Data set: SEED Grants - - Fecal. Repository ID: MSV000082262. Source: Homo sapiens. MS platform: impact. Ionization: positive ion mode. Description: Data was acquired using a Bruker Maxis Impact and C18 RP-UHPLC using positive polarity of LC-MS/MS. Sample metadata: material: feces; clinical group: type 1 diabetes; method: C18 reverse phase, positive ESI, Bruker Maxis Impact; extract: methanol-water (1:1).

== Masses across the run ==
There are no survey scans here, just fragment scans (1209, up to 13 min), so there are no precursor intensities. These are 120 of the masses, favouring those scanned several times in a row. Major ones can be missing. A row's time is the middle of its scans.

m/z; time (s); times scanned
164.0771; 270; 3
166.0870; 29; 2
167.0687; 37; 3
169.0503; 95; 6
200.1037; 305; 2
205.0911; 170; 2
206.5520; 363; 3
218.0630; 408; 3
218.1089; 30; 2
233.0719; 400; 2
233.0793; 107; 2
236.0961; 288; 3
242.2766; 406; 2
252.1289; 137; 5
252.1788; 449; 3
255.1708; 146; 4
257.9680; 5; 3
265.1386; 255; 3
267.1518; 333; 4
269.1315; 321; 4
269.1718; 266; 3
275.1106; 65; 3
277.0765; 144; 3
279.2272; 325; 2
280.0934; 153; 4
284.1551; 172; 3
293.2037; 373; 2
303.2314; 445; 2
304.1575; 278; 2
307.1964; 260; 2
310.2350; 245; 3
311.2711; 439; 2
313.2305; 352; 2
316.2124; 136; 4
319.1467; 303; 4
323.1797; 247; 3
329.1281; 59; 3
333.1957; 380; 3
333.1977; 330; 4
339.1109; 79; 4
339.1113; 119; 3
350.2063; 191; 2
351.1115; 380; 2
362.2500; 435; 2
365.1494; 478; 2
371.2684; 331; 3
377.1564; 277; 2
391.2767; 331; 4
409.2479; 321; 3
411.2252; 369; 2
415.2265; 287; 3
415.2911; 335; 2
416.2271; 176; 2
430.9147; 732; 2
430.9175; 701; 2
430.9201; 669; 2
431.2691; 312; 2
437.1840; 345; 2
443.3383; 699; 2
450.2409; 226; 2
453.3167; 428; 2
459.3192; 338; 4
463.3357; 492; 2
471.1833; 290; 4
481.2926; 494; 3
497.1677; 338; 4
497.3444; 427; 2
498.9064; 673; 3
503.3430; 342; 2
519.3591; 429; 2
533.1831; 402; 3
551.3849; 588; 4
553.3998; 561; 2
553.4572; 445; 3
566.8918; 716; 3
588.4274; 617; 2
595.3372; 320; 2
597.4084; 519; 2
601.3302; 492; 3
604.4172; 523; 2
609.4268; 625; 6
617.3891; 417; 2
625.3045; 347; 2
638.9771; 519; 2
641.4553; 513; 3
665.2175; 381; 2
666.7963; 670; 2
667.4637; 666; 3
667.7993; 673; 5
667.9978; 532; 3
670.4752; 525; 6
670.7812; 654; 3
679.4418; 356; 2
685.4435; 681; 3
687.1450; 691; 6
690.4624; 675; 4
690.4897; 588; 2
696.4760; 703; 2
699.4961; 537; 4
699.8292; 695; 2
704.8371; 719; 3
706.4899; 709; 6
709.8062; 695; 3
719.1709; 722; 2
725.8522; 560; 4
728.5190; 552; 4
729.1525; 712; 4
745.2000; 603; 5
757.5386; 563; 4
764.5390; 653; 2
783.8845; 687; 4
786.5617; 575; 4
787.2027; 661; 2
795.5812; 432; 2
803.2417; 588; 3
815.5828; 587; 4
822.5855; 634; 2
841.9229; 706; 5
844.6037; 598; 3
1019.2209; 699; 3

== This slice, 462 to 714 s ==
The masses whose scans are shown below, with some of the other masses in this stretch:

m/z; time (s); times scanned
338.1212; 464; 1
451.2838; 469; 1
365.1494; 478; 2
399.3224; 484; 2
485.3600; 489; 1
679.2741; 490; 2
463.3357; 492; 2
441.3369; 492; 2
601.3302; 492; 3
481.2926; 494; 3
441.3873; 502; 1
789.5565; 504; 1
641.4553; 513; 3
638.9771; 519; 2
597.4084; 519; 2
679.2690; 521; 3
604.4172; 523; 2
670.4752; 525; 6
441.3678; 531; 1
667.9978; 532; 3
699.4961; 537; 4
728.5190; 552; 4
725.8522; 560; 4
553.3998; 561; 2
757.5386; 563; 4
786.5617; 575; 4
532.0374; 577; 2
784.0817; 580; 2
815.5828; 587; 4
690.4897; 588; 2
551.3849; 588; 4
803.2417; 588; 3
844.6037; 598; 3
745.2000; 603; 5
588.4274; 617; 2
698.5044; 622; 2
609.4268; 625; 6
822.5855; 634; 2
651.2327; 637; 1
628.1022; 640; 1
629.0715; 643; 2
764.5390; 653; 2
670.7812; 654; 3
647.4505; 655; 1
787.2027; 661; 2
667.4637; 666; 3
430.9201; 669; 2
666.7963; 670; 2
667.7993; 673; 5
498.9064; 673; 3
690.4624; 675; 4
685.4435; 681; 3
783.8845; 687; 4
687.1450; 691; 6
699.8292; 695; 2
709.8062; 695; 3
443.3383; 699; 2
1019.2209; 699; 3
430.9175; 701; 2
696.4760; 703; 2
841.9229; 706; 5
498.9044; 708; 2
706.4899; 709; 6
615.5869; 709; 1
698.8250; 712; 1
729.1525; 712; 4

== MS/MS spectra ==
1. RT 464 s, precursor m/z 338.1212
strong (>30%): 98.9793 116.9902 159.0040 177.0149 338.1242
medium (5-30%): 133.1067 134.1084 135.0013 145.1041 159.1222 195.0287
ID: Ranked ion formulas (unconfirmed): C12H24N3O4S2+, score 0.11.

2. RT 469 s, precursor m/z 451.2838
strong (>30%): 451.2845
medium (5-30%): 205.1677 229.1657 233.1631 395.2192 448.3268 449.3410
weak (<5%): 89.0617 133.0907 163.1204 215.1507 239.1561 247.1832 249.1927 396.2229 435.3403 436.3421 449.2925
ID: Losses from the precursor: C4H8 to 395.2192. Small ions: 89.0617 C4H9O2+.

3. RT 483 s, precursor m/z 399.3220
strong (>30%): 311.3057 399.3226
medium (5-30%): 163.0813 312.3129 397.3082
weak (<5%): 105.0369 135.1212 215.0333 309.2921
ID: Ranked ion formulas (unconfirmed): C22H43N2O4+, score 0.58. Top candidate: [M+H]+ of C22H42N2O4. If C22H43N2O4+: assigned product ions: 311.3057 C19H39N2O+, 309.2921 C19H37N2O+.

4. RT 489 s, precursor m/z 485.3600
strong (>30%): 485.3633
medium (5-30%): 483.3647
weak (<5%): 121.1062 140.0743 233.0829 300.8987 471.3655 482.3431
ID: Best ion formula, uncertain: C29H50NaO4+. Another ion of the same compound would help confirm this.

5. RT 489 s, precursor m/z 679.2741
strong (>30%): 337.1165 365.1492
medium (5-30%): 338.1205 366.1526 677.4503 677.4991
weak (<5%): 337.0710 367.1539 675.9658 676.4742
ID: Ranked ion formulas (unconfirmed): C37H43O12+, score 0.15.

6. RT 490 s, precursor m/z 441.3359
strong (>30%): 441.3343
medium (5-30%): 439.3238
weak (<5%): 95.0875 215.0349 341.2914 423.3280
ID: Best ion formula, uncertain: C29H45O3+.

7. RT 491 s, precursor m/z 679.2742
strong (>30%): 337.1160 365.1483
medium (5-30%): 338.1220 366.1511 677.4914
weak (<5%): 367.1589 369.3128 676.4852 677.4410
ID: Ranked ion formulas (unconfirmed): C37H43O12+, score 0.16.

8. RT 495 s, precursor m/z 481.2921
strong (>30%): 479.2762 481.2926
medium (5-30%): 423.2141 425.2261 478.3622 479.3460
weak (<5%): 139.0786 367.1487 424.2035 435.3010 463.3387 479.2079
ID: Losses from the precursor: C4H8 to 425.2261. Ranked ion formulas (unconfirmed): C23H46O8P+, score 0.25.

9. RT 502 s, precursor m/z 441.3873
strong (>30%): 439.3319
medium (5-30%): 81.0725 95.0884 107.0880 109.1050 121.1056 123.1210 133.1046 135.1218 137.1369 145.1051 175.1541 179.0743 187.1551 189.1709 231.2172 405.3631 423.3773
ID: Losses from the precursor: 2 H2O to 405.3631.

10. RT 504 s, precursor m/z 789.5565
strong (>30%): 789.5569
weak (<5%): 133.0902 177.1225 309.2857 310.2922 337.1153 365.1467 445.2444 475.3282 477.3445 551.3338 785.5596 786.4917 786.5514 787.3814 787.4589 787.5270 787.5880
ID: Best ion formula, uncertain: C48H78NaO7+. This scan alone may not settle the call.

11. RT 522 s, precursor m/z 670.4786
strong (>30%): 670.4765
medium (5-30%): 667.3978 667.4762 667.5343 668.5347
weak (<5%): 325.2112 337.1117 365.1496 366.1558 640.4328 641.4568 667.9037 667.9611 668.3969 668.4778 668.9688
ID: Best ion formula, uncertain: C35H70NNaO7P+. Another ion of the same compound would help confirm this.

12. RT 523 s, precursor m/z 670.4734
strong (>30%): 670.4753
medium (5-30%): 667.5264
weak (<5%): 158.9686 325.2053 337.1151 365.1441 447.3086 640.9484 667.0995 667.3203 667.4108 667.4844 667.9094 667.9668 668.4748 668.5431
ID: Best ion formula, uncertain: C35H70NNaO7P+. Another ion of the same compound would help confirm this.

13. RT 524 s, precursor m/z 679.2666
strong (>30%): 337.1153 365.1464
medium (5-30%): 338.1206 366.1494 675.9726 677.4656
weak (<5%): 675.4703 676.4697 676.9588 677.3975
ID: Ranked ion formulas (unconfirmed): C33H43O15+, score 0.10.

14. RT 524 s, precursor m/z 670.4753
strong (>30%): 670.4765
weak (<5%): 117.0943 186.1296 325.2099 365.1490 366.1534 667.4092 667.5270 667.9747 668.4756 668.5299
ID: Best ion formula, uncertain: C35H70NNaO7P+. Another ion of the same compound would help confirm this.

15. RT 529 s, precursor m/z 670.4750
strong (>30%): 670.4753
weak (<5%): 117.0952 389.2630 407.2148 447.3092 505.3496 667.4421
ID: Best ion formula, uncertain: C35H70NNaO7P+. Another ion of the same compound would help confirm this.

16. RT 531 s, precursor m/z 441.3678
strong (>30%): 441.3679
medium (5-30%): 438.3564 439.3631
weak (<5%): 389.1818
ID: Best ion formula, uncertain: C30H49O2+. This scan alone may not settle the call.

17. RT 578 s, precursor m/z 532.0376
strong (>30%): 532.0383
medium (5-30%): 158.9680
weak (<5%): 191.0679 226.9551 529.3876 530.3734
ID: Likely inorganic or metal-containing ion. This scan alone may not settle the call.

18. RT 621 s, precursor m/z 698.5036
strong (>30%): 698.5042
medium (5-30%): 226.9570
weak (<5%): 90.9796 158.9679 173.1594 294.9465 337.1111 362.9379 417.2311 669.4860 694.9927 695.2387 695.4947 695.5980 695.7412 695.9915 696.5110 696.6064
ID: Likely inorganic or metal-containing ion.

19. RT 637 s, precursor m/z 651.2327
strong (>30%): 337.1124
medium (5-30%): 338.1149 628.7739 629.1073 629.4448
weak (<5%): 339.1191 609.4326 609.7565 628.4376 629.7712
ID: Ranked ion formulas (unconfirmed): C31H39O15+, score 0.17.

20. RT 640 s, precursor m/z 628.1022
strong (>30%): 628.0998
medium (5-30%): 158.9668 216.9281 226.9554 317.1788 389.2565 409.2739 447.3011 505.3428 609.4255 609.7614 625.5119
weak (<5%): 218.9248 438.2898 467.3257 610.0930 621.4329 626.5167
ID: Losses from the precursor: H2O to 610.0930.

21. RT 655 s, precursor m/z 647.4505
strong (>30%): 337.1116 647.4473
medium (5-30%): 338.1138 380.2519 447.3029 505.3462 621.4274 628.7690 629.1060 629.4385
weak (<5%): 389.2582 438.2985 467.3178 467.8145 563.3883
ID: Ranked ion formulas (unconfirmed): C38H64O6P+, score 0.09.

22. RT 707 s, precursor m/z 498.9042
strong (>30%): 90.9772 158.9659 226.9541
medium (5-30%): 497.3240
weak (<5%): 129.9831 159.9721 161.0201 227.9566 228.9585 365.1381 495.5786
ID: Likely salt cluster ion.

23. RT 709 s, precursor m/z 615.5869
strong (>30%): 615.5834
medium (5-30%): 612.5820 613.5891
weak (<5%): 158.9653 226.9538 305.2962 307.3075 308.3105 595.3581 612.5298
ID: Likely inorganic or metal-containing ion. This scan alone may not settle the call.

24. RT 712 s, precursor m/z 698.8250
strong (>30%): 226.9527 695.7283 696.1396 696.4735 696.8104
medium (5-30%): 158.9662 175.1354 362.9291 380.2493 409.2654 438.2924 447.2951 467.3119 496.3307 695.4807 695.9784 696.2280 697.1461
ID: Likely inorganic or metal-containing ion. This scan alone may not settle the call.

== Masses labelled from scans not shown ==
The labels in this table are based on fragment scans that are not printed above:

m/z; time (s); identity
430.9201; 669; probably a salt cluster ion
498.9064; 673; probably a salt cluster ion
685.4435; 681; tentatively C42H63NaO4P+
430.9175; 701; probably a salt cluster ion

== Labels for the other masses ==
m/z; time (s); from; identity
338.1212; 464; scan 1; no label
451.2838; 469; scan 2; no label
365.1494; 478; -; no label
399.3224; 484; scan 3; no label
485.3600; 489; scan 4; tentatively C29H50NaO4+
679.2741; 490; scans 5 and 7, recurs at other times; no label (perhaps background, or a peak's tail)
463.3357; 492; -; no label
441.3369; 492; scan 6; tentatively C29H45O3+
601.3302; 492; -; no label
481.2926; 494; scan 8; no label
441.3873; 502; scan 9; no label
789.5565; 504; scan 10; tentatively C48H78NaO7+
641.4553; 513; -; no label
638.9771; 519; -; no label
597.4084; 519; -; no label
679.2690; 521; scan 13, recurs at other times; no label (perhaps background, or a peak's tail)
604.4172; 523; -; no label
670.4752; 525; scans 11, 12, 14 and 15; tentatively C35H70NNaO7P+
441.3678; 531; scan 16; tentatively C30H49O2+
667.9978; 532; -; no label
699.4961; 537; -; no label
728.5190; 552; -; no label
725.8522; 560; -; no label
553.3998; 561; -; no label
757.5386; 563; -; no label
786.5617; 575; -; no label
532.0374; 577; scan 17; probably an inorganic or metal-containing ion
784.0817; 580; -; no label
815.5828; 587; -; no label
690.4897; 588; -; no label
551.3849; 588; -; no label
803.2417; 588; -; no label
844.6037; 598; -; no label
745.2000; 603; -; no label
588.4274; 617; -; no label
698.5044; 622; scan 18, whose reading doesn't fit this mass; no label
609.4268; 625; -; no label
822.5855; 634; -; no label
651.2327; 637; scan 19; no label
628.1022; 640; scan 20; no label
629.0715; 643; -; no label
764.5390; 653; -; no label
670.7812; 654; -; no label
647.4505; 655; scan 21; no label
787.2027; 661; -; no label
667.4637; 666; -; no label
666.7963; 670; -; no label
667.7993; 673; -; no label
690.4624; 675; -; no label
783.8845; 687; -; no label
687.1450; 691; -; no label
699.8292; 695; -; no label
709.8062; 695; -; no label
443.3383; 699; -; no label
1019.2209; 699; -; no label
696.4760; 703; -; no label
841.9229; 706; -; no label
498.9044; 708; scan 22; probably a salt cluster ion
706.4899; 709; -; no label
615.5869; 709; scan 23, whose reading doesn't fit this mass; no label
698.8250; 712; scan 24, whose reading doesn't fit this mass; no label
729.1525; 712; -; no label